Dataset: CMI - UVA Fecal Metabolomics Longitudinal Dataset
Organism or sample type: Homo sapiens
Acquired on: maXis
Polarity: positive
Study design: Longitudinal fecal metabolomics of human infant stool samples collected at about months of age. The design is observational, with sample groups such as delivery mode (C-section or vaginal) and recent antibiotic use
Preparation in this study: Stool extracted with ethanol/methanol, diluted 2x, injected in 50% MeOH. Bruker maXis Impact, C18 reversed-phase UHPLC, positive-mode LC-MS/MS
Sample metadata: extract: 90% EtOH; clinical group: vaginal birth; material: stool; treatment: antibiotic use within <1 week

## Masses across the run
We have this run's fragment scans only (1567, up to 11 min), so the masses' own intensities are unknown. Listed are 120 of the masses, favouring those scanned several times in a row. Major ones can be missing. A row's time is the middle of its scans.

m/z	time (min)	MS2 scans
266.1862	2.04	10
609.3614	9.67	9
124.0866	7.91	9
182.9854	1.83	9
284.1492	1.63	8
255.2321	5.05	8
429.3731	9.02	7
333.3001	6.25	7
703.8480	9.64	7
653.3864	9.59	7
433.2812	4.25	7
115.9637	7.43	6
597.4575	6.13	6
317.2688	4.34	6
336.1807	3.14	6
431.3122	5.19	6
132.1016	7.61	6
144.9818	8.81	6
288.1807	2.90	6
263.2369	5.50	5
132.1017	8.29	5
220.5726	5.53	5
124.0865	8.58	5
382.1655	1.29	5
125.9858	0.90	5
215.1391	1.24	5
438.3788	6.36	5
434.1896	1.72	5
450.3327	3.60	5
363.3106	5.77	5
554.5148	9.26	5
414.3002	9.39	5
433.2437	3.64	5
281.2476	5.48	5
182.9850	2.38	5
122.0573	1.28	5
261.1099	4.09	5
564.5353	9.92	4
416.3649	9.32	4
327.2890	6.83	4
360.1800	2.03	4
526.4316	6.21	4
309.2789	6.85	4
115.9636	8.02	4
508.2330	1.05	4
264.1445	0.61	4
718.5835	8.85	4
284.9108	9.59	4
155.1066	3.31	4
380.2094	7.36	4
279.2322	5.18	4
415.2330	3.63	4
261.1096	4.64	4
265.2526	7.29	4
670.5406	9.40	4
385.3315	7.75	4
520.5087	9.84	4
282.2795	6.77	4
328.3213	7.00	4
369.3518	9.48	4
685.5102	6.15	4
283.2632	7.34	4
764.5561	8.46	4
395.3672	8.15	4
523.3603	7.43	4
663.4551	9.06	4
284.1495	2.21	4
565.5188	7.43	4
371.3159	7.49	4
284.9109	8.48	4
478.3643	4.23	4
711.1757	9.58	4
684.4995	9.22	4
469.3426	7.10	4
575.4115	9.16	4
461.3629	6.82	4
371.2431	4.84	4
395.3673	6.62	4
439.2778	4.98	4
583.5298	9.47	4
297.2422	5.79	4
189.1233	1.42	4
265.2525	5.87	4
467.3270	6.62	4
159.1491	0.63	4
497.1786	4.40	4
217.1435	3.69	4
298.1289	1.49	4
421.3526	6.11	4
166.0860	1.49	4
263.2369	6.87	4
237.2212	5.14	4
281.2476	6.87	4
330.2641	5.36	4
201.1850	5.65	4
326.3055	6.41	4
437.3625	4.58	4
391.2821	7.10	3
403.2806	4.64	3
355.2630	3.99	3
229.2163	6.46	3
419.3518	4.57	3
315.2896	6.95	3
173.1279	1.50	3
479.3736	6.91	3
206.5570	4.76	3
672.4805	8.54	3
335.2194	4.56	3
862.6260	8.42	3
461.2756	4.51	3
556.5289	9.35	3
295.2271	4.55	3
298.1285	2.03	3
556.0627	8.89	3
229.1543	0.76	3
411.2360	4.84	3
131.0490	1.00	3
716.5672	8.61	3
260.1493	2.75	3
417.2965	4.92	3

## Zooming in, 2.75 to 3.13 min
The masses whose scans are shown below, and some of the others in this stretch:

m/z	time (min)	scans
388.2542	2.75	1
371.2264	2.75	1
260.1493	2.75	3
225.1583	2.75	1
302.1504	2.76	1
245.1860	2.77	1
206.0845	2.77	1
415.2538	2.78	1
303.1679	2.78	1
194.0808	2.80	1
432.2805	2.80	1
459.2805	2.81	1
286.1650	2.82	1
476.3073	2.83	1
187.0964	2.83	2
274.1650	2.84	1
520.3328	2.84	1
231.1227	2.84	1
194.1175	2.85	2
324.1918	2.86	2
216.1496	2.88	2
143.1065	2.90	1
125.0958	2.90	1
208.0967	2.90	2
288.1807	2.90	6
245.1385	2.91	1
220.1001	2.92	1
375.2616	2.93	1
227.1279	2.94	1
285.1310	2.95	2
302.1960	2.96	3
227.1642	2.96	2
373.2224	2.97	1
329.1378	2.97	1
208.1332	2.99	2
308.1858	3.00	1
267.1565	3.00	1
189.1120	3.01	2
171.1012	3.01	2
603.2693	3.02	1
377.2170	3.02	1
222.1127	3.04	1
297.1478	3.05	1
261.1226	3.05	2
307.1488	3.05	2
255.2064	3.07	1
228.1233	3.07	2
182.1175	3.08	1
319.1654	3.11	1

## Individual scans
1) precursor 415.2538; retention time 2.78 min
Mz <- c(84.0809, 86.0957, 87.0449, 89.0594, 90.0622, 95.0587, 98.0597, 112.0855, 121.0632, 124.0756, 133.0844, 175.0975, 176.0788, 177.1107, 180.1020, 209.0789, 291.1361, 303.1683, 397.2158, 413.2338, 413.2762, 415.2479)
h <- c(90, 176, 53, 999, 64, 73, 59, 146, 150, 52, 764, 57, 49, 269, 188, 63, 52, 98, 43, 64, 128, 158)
Low-mass fragments fit 124.0756 C7H10NO+, 98.0597 C5H8NO+, 89.0594 C4H9O2+, 84.0809 C5H10N+.

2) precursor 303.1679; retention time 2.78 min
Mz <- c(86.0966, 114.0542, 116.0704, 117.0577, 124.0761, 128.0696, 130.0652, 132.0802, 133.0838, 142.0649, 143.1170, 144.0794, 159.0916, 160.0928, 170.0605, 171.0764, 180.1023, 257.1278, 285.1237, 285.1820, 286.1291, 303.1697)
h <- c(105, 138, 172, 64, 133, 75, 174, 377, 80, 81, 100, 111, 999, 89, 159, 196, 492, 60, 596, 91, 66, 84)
Best ion formula, uncertain: C15H24N2NaO3+. Another ion of the same compound would help confirm this.
Peaks: 303.1697 C15H24N2NaO3+ (precursor) | 180.1023 C10H14NO2+ (loss of C5H10NNaO) | 171.0764 C7H11N2O3+ (loss of C8H13Na) | 159.0916 C10H11N2+ | 143.1170 C7H15N2O+ (loss of C8H9NaO2) | 142.0649 C10H8N+ | 132.0802 C9H10N+ (loss of C6H14NNaO3) | 130.0652 C9H8N+ | 128.0696 C6H10NO2+ (loss of C9H14NNaO) | 124.0761 C7H10NO+ (loss of C8H14NNaO2) | 116.0704 C5H10NO2+ (loss of C10H14NNaO) | 114.0542 C5H8NO2+ (loss of C10H16NNaO) | 86.0966 C5H12N+

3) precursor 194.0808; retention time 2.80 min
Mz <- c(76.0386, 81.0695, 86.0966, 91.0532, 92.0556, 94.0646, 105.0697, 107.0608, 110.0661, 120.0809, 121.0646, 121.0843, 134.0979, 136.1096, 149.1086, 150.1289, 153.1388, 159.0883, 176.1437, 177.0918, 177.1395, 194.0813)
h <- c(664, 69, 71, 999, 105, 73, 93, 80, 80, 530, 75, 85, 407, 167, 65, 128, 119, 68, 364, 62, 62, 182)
[M+H]+ of C10H11NO3; best candidate, uncertain: Phenylacetylglycine, O=C(O)CNC(=O)Cc1ccccc1.
Structure candidates for C10H11NO3 [M+H]+, most likely first: Phenylacetylglycine, O=C(O)CNC(=O)Cc1ccccc1, p=0.56 | none of these, p=0.44
Peaks: 194.0813 C10H12NO3+ (precursor) | 121.0646 C8H9O+ (loss of C2H3NO2) | 120.0809 C8H10N+ (loss of C2H2O3) | 105.0697 C8H9+ (loss of C2H3NO3) | 94.0646 C6H8N+ (loss of C4H4O3) | 91.0532 C7H7+ (loss of C3H5NO3) | 81.0695 C6H9+ (loss of C4H3NO3) | 76.0386 C2H6NO2+ (loss of C8H6O)

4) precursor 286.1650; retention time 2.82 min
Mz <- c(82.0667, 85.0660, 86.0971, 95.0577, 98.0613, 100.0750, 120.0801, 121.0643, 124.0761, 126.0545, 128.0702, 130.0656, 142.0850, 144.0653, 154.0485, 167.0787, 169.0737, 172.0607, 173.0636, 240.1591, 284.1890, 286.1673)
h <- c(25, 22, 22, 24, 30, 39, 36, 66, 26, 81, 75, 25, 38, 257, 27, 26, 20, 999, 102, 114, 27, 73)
Likely formula C14H23NO5 ([M+H]+, ion C14H24NO5+). Class: Carboxylic acids and derivatives.
Peaks: 286.1673 C14H24NO5+ (precursor) | 240.1591 C13H22NO3+ (loss of CH2O2) | 172.0607 C7H10NO4+ (loss of C7H14O) | 144.0653 C6H10NO3+ (loss of C8H14O2) | 128.0702 C6H10NO2+ (loss of C8H14O3) | 126.0545 C6H8NO2+ (loss of C8H16O3) | 121.0643 C8H9O+ (loss of C6H15NO4)

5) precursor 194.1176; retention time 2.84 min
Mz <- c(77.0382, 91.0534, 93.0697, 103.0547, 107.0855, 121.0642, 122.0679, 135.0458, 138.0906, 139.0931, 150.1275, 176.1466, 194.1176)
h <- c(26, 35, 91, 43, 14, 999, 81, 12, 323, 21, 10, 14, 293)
Likely formula C11H15NO2 ([M+H]+, ion C11H16NO2+). Class: Phenols.
Structure candidates for C11H15NO2 [M+H]+, most likely first: N-[2-(4-hydroxyphenyl)ethyl]propanamide, CCC(=O)NCCc1ccc(O)cc1, p=0.48 | none of these, p=0.52
Peaks: 194.1176 C11H16NO2+ (precursor) | 138.0906 C8H12NO+ (loss of C3H4O) | 121.0642 C8H9O+ (loss of C3H7NO) | 103.0547 C8H7+ (loss of C3H9NO2) | 93.0697 C7H9+ (loss of C4H7NO2)

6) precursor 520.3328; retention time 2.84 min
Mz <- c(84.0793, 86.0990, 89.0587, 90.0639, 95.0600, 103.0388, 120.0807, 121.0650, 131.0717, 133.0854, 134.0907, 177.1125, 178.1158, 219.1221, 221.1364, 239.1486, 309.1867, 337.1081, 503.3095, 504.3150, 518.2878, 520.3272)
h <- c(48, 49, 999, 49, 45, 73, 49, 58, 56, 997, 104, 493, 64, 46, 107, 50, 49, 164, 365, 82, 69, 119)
[M+NH4]+ of C22H46O12, probably undecaethylene glycol, OCCOCCOCCOCCOCCOCCOCCOCCOCCOCCOCCO. Class: Organooxygen compounds. This scan alone may not settle the call.
Structure candidates for C22H46O12 [M+NH4]+, most likely first: undecaethylene glycol, OCCOCCOCCOCCOCCOCCOCCOCCOCCOCCOCCO, p=0.90 | none of these, p=0.10
Peaks: 520.3272 C22H50NO12+ (precursor) | 239.1486 C10H23O6+ (piece *OCCOCCOCCOCCOCCO) | 219.1221 C10H19O5+ | 177.1125 C8H17O4+ (piece *CCOCCOCCOCCO) | 133.0854 C6H13O3+ (piece *CCOCCOCCO) | 121.0650 C8H9O+ | 103.0388 C4H7O3+ | 89.0587 C4H9O2+ (piece *CCOCCO)

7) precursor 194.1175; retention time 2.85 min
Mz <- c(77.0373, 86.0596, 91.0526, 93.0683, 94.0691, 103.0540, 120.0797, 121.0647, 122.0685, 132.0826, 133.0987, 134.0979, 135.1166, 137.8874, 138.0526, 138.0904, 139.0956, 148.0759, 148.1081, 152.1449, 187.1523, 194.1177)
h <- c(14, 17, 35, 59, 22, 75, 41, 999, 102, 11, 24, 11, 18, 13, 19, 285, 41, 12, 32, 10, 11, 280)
Best ion formula, uncertain: C11H16NO2+. May be an in-source fragment.
Peaks: 194.1177 C11H16NO2+ (precursor) | 138.0904 C8H12NO+ (loss of C3H4O) | 121.0647 C8H9O+ (loss of C3H7NO) | 120.0797 C8H10N+ (loss of C3H6O2) | 103.0540 C8H7+ (loss of C3H9NO2)

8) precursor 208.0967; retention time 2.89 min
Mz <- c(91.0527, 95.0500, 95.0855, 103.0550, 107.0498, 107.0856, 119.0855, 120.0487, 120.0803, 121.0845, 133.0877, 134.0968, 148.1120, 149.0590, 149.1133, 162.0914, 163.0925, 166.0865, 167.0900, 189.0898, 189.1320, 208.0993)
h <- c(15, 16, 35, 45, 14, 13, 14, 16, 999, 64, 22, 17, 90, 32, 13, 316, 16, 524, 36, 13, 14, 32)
Putatively N-acetylphenylalanine (C11H13NO3, [M+H]+): c1(CC(NC(C)=O)C(=O)O)ccccc1. Compound class: Carboxylic acids and derivatives.
Peaks: 166.0865 C9H12NO2+ (loss of C2H2O) | 162.0914 C10H12NO+ (loss of CH2O2) | 149.0590 C9H9O2+ (piece *C(Cc1ccccc1)C(=O)O) | 120.0803 C8H10N+ phenylalanine immonium | 103.0550 C8H7+ (loss of C3H7NO3)

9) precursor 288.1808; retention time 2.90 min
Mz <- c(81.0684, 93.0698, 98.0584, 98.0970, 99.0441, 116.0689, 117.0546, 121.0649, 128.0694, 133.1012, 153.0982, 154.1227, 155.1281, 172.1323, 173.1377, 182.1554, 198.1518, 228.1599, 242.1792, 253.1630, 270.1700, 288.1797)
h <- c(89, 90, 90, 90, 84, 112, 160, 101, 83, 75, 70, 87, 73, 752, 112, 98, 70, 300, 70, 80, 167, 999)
The ion is C14H26NO5+.
Peaks: 288.1797 C14H26NO5+ (precursor) | 270.1700 C14H24NO4+ (loss of H2O) | 228.1599 C12H22NO3+ (loss of C2H4O2) | 172.1323 C9H18NO2+ (loss of C5H8O3) | 154.1227 C9H16NO+ (loss of C5H10O4) | 133.1012 C10H13+ | 128.0694 C6H10NO2+ (loss of C8H16O3) | 121.0649 C8H9O+ | 117.0546 C5H9O3+ (loss of C9H17NO2) | 99.0441 C5H7O2+ (loss of C9H19NO3) | 98.0970 C6H12N+ (loss of C8H14O5) | 93.0698 C7H9+ (loss of C7H17NO5)

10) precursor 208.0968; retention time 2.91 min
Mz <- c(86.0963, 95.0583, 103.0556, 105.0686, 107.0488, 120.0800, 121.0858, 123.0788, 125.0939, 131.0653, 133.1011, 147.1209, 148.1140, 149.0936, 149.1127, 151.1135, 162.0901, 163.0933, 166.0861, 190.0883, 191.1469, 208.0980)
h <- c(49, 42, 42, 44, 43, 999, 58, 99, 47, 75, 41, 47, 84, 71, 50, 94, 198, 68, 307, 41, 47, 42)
Likely formula C11H13NO3 ([M+H]+, ion C11H14NO3+).
Structure candidates for C11H13NO3 [M+H]+, most likely first: N-acetylphenylalanine, CC(=O)NC(Cc1ccccc1)C(=O)O, p=0.26 | none of these, p=0.74
Peaks: 208.0980 C11H14NO3+ (precursor) | 166.0861 C9H12NO2+ (loss of C2H2O) | 162.0901 C10H12NO+ (loss of CH2O2) | 133.1011 C10H13+ (loss of CHNO3) | 120.0800 C8H10N+ (loss of C3H4O3) | 107.0488 C7H7O+ (loss of C4H7NO2)

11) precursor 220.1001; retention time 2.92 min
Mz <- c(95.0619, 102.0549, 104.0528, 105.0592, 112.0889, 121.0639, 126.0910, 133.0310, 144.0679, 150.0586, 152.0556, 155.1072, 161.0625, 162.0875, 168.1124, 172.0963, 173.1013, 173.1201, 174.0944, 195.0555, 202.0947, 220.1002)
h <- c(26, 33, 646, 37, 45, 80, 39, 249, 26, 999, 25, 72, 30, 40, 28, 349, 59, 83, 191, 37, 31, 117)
[M+H]+ of C9H17NO3S; best candidate, uncertain: Met-C4:0, CCCC(=O)NC(CCSC)C(=O)O. Class: Carboxylic acids and derivatives.
Structure candidates for C9H17NO3S [M+H]+, most likely first: Met-C4:0, CCCC(=O)NC(CCSC)C(=O)O, p=0.54 | none of these, p=0.46
Peaks: 220.1002 C9H18NO3S+ (precursor) | 174.0944 C8H16NOS+ (loss of CH2O2) | 172.0963 C8H14NO3+ (loss of CH4S) | 155.1072 C9H15O2+ (loss of H3NOS) | 150.0586 C5H12NO2S+ (loss of C4H6O) | 133.0310 C5H9O2S+ (loss of C4H9NO) | 121.0639 C8H9O+ | 104.0528 C4H10NS+ (loss of C5H8O3)

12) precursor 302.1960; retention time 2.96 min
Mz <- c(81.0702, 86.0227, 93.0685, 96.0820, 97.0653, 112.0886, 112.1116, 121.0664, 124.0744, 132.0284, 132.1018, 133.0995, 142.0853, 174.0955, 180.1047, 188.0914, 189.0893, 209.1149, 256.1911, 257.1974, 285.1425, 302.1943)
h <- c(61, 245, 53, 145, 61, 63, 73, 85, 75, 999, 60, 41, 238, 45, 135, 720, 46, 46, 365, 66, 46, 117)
Likely formula C15H27NO5 ([M+H]+, ion C15H28NO5+). Class: Carboxylic acids and derivatives.
Peaks: 302.1943 C15H28NO5+ (precursor) | 256.1911 C14H26NO3+ (loss of CH2O2) | 188.0914 C8H14NO4+ (loss of C7H14O) | 142.0853 C7H12NO2+ (loss of C8H16O3) | 132.1018 C6H14NO2+ (loss of C9H14O3) | 132.0284 C4H6NO4+ (loss of C11H22O) | 112.1116 C7H14N+ (loss of C8H14O5) | 97.0653 C6H9O+ | 86.0227 C3H4NO2+ | 81.0702 C6H9+

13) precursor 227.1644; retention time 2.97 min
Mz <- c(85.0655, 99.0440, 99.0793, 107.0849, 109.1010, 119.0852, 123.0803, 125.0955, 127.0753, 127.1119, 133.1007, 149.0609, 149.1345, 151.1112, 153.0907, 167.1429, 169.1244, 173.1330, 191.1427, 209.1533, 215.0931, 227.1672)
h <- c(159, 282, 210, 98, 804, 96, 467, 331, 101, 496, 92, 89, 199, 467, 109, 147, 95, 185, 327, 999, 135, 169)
Likely formula C13H22O3 ([M+H]+, ion C13H23O3+).
Structure candidates for C13H22O3 [M+H]+, most likely first: 6,6-dimethyl-2,5,10-undecanetrione, CC(=O)CCCC(C)(C)C(=O)CCC(C)=O, p=0.19 | none of these, p=0.81
Peaks: 209.1533 C13H21O2+ (loss of H2O) | 191.1427 C13H19O+ (loss of 2 H2O) | 173.1330 C13H17+ (loss of 3 H2O) | 167.1429 C11H19O+ (loss of C2H4O2) | 153.0907 C9H13O2+ (loss of C4H10O) | 151.1112 C10H15O+ (loss of C3H8O2) | 133.1007 C10H13+ | 127.1119 C8H15O+ (loss of C5H8O2) | 127.0753 C7H11O2+ (loss of C6H12O) | 125.0955 C8H13O+ (loss of C5H10O2) | 123.0803 C8H11O+ (loss of C5H12O2) | 119.0852 C9H11+ | 109.1010 C8H13+ (loss of C5H10O3) | 107.0849 C8H11+ (loss of C5H12O3) | 99.0793 C6H11O+ (loss of C7H12O2) | 99.0440 C5H7O2+ (loss of C8H16O) | 85.0655 C5H9O+ (loss of C8H14O2)

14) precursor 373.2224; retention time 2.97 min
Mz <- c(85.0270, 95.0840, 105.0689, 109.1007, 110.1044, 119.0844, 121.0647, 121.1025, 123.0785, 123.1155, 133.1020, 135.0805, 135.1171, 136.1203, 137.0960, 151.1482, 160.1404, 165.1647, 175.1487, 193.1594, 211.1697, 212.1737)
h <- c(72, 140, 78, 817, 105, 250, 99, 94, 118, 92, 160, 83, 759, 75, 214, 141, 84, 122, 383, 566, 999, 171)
C19H32O7, [M+H]+, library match (level 2). SMILES CC1=C(CCC(C)OC2OC(CO)C(O)C(O)C2O)C(C)(C)CC(=O)C1 Could also be 3,5,5-Trimethyl-4-[3-(beta-D-glucopyranosyloxy)butyl]-2-cyclohexene-1-one (CC1=CC(=O)CC(C)(C)C1CCC(C)OC1OC(CO)C(O)C(O)C1O).
Peaks: 211.1697 C13H23O2+ (loss of C6H10O5) | 175.1487 C13H19+ (loss of C6H14O7) | 151.1482 C11H19+ | 137.0960 C9H13O+ | 135.1171 C10H15+ | 119.0844 C9H11+ | 109.1007 C8H13+ | 105.0689 C8H9+

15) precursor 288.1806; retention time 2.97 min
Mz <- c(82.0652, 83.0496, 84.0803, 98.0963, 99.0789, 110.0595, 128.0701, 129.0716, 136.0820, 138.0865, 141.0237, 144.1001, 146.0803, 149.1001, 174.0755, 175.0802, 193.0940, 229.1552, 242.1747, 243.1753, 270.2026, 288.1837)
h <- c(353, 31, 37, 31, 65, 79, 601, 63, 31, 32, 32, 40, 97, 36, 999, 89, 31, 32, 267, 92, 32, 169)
Likely formula C14H25NO5 ([M+H]+, ion C14H26NO5+). Class: Carboxylic acids and derivatives.
Peaks: 242.1747 C13H24NO3+ (loss of CH2O2) | 174.0755 C7H12NO4+ (loss of C7H14O) | 146.0803 C6H12NO3+ (loss of C8H14O2) | 128.0701 C6H10NO2+ (loss of C8H16O3) | 110.0595 C6H8NO+ (loss of C8H18O4) | 82.0652 C5H8N+

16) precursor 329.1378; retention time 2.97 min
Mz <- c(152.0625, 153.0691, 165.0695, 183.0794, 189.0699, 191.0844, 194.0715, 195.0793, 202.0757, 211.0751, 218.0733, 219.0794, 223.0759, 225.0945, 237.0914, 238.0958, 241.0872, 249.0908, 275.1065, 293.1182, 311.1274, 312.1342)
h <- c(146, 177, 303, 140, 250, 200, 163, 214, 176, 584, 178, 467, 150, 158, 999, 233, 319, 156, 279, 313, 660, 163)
Likely formula C19H20O5 ([M+H]+, ion C19H21O5+).
Peaks: 312.1342 C19H20O4+• | 311.1274 C19H19O4+ (loss of H2O) | 275.1065 C19H15O2+ (loss of 3 H2O) | 249.0908 C17H13O2+ | 237.0914 C16H13O2+ (loss of C3H8O3) | 223.0759 C15H11O2+ (loss of C4H10O3) | 219.0794 C16H11O+ | 211.0751 C14H11O2+ (loss of C5H10O3) | 195.0793 C14H11O+ (loss of C5H10O4) | 194.0715 C14H10O+• | 191.0844 C15H11+ (loss of C4H10O5) | 183.0794 C13H11O+ (loss of C6H10O4) | 165.0695 C13H9+ (loss of C6H12O5) | 153.0691 C12H9+ (loss of C7H12O5) | 152.0625 C12H8+•

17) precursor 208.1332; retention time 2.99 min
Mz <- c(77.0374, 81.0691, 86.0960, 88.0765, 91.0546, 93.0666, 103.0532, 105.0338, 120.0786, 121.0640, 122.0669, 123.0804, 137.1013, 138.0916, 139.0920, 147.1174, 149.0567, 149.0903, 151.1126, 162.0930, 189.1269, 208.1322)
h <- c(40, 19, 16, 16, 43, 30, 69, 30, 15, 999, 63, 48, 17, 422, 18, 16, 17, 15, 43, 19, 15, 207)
The ion is C12H18NO2+. Class: Phenols.
Peaks: 208.1322 C12H18NO2+ (precursor) | 138.0916 C8H12NO+ (loss of C4H6O) | 123.0804 C8H11O+ (loss of C4H7NO) | 121.0640 C8H9O+ (loss of C4H9NO) | 103.0532 C8H7+ (loss of C4H11NO2) | 91.0546 C7H7+ (loss of C5H11NO2) | 77.0374 C6H5+ (loss of C6H13NO2)

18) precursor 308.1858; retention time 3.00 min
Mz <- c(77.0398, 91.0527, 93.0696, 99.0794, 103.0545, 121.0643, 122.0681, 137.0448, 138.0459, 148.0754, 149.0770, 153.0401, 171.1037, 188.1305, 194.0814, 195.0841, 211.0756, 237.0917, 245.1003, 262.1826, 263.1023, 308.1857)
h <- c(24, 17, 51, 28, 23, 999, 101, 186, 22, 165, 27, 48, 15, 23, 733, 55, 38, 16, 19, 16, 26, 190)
Likely formula C17H25NO4 ([M+H]+, ion C17H26NO4+). Class: Carboxylic acids and derivatives.
Structure candidates for C17H25NO4 [M+H]+, most likely first: CCCCCC(=O)CC(NCCc1ccc(O)cc1)C(=O)O (in silico), p=0.17 | none of these, p=0.83
Peaks: 308.1857 C17H26NO4+ (precursor) | 194.0814 C10H12NO3+ (loss of C7H14O) | 148.0754 C9H10NO+ (loss of C8H16O3) | 121.0643 C8H9O+ (loss of C9H17NO3) | 93.0696 C7H9+

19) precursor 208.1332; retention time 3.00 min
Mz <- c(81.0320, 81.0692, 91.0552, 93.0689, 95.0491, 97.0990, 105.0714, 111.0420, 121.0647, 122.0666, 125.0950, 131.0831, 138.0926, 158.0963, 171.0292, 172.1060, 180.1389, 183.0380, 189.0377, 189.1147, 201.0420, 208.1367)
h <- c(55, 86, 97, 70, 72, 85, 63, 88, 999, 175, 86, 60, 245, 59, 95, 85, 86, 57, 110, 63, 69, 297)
The ion is C12H18NO2+.
Peaks: 180.1389 C11H18NO+ (loss of CO) | 158.0963 C11H12N+ | 125.0950 C8H13O+ (loss of C4H5NO) | 121.0647 C8H9O+ (loss of C4H9NO) | 95.0491 C6H7O+ (loss of C6H11NO) | 93.0689 C7H9+ (loss of C5H9NO2) | 81.0692 C6H9+ (loss of C6H9NO2)

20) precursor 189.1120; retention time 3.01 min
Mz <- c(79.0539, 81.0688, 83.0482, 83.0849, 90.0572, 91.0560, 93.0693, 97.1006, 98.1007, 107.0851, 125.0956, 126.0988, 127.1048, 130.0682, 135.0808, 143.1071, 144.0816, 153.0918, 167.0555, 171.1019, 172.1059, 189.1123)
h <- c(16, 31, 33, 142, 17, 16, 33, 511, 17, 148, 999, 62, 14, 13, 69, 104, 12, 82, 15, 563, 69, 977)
Azelaic acid, C9H16O4, [M+H]+, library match (level 2). SMILES O=C(O)CCCCCCCC(=O)O. Class: Lipids and lipid-like molecules / Fatty Acyls.
Peaks: 189.1123 C9H17O4+ (precursor) | 171.1019 C9H15O3+ (loss of H2O) | 143.1071 C8H15O2+ (loss of CH2O2) | 135.0808 C9H11O+ (loss of 3 H2O) | 125.0956 C8H13O+ (loss of CH2O2 + H2O) | 107.0851 C8H11+ | 97.1006 C7H13+ (loss of C2H4O4) | 83.0849 C6H11+ (loss of C3H6O4)

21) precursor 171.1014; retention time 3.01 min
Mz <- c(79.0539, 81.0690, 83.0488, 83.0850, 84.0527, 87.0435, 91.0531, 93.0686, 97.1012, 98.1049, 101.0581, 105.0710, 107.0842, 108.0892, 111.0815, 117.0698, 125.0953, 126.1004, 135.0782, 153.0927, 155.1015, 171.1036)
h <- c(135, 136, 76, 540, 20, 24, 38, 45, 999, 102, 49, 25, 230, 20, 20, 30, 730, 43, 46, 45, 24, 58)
Appears at about the same time as scan 20, and the two masses fit one molecule, C9H16O4, as [M+H]+ there and [M+H-H2O]+ here. That would make the ion C9H15O3+.
Structure candidates for C9H14O3 [M+H]+, most likely first: 3-butyl-3-methyloxolane-2,5-dione, CCCCC1(C)CC(=O)OC1=O, p=0.06 | 4-butyloxane-2,6-dione, CCCCC1CC(=O)OC(=O)C1, p=0.04 | none of these, p=0.90
Peaks: 125.0953 C8H13O+ (loss of CH2O2) | 97.1012 C7H13+ (loss of C2H2O3) | 83.0850 C6H11+ (loss of C3H4O3) | 83.0488 C5H7O+ (loss of C4H8O2) | 81.0690 C6H9+ (loss of C3H6O3) | 79.0539 C6H7+ (loss of C3H8O3)

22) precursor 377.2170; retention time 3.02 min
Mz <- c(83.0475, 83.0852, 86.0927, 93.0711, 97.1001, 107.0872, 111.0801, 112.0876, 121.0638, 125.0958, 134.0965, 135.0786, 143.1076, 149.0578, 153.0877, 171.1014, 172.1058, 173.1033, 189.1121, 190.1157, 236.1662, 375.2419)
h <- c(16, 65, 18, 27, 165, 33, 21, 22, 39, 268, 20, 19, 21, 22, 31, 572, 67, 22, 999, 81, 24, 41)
Comes out with scan 20, and together they fit one molecule, C9H16O4, as [M+H]+ there and [2M+H]+ here. So this ion is probably C18H33O8+.
Peaks: 189.1121 C9H17O4+ (loss of C9H16O4) | 171.1014 C9H15O3+ | 125.0958 C8H13O+ | 97.1001 C7H13+ | 83.0852 C6H11+

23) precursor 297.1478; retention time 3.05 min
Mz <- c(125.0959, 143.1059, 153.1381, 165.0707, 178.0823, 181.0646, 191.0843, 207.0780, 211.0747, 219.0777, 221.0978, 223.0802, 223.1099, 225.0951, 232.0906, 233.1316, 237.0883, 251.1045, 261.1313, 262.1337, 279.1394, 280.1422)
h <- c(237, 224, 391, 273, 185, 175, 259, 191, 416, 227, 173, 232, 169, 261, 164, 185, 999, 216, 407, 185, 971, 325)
The ion is C19H21O3+. This scan alone may not settle the call.

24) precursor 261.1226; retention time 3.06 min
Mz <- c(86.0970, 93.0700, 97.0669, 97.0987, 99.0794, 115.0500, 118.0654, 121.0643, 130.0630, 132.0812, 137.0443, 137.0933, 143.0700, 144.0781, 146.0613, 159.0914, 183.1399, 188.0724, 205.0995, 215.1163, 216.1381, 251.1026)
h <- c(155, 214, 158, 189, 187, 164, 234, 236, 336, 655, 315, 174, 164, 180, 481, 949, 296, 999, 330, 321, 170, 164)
The ion is C14H17N2O3+. This scan alone may not settle the call.

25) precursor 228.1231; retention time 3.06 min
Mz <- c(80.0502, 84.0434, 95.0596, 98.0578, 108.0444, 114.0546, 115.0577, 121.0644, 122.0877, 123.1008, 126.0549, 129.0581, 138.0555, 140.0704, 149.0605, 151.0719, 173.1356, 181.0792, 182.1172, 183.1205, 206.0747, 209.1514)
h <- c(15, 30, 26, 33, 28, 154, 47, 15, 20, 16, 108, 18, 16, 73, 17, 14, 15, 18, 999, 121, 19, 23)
Likely formula C11H17NO4 ([M+H]+, ion C11H18NO4+). Class: Carboxylic acids and derivatives.
Structure candidates for C11H17NO4 [M+H]+, most likely first: 2-(2,6-dioxopiperidin-1-yl)-4-methylpentanoic acid, CC(C)CC(C(=O)O)N1C(=O)CCCC1=O, p=0.14 | 2-(2,6-dioxopiperidin-1-yl)-3-methylpentanoic acid, CCC(C)C(C(=O)O)N1C(=O)CCCC1=O, p=0.14 | 2-(2,6-dioxopiperidin-1-yl)hexanoic acid, CCCCC(C(=O)O)N1C(=O)CCCC1=O, p=0.08 | none of these, p=0.64
Peaks: 182.1172 C10H16NO2+ (loss of CH2O2) | 140.0704 C7H10NO2+ (loss of C4H8O2) | 126.0549 C6H8NO2+ (loss of C5H10O2) | 114.0546 C5H8NO2+ (loss of C6H10O2)

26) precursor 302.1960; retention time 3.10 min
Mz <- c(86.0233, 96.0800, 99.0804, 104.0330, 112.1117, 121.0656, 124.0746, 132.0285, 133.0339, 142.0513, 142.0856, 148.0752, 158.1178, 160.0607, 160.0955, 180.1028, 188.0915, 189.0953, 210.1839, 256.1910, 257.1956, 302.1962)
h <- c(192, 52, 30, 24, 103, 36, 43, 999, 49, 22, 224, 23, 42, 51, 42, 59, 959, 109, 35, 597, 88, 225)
Likely formula C15H27NO5 ([M+H]+, ion C15H28NO5+). Class: Carboxylic acids and derivatives.
Peaks: 302.1962 C15H28NO5+ (precursor) | 256.1910 C14H26NO3+ (loss of CH2O2) | 188.0915 C8H14NO4+ (loss of C7H14O) | 160.0607 C6H10NO4+ (loss of C9H18O) | 158.1178 C8H16NO2+ (loss of C7H12O3) | 142.0856 C7H12NO2+ (loss of C8H16O3) | 132.0285 C4H6NO4+ (loss of C11H22O) | 124.0746 C7H10NO+ (loss of C8H18O4) | 112.1117 C7H14N+ (loss of C8H14O5) | 96.0800 C6H10N+ | 86.0233 C3H4NO2+

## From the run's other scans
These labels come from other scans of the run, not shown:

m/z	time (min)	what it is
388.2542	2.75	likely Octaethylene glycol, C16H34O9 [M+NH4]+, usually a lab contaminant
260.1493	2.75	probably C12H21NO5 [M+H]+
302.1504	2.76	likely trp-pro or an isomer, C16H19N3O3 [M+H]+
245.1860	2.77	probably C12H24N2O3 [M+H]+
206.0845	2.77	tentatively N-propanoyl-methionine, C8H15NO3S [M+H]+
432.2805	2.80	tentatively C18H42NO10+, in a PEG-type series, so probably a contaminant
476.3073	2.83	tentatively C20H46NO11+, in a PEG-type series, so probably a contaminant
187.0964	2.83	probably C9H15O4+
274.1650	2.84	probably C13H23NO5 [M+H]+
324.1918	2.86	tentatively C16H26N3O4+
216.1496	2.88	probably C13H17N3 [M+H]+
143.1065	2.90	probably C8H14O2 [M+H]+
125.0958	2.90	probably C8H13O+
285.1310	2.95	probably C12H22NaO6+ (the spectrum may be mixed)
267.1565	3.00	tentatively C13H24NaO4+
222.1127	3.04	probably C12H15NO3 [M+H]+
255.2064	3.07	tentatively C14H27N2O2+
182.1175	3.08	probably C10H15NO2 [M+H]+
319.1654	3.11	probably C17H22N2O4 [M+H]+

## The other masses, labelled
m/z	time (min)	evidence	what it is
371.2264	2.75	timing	probably [M+H]+ of the molecule that gives 388.2542 (likely Octaethylene glycol), usually a lab contaminant
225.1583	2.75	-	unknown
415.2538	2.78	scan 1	unknown
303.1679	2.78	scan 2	tentatively C15H24N2NaO3+
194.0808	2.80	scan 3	tentatively Phenylacetylglycine, C10H11NO3 [M+H]+
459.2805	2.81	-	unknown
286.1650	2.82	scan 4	probably C14H23NO5 [M+H]+
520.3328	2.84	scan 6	likely undecaethylene glycol, C22H46O12 [M+NH4]+, usually a lab contaminant
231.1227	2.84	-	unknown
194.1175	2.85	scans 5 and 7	probably C11H15NO2 [M+H]+
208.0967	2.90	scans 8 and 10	putatively N-acetylphenylalanine, C11H13NO3 [M+H]+
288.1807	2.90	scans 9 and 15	probably C14H25NO5 [M+H]+
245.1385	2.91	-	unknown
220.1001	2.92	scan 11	tentatively Met-C4:0, C9H17NO3S [M+H]+
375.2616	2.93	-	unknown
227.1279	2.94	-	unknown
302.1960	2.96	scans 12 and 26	probably C15H27NO5 [M+H]+
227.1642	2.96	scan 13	probably C13H22O3 [M+H]+
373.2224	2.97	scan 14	putatively CC1=C(CCC(C)OC2OC(CO)C(O)C(O)C2O)C(C)(C)CC(=O)C1 or an isomer, C19H32O7 [M+H]+
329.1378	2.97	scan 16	probably C19H20O5 [M+H]+
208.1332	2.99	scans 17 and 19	C12H18NO2+
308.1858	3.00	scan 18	probably C17H25NO4 [M+H]+
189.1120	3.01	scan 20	putatively Azelaic acid, C9H16O4 [M+H]+
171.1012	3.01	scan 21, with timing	probably [M+H-H2O]+ of the molecule that gives 189.1120 (putatively Azelaic acid)
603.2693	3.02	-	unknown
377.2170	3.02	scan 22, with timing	probably [2M+H]+ of the molecule that gives 189.1120 (putatively Azelaic acid)
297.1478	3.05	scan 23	probably C19H21O3+
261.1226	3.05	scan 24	probably C14H17N2O3+
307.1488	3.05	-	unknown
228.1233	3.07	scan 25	probably C11H17NO4 [M+H]+

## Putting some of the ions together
- At 2.75 min, 2 masses probably come from one molecule, likely Octaethylene glycol (C16H34O9), usually a lab contaminant: 388.2542 [M+NH4]+ and 371.2264 [M+H]+.
- At 3.01 min, 3 masses probably come from one molecule, putatively Azelaic acid (C9H16O4): 189.1120 [M+H]+, 171.1012 [M+H-H2O]+ and 377.2170 [2M+H]+.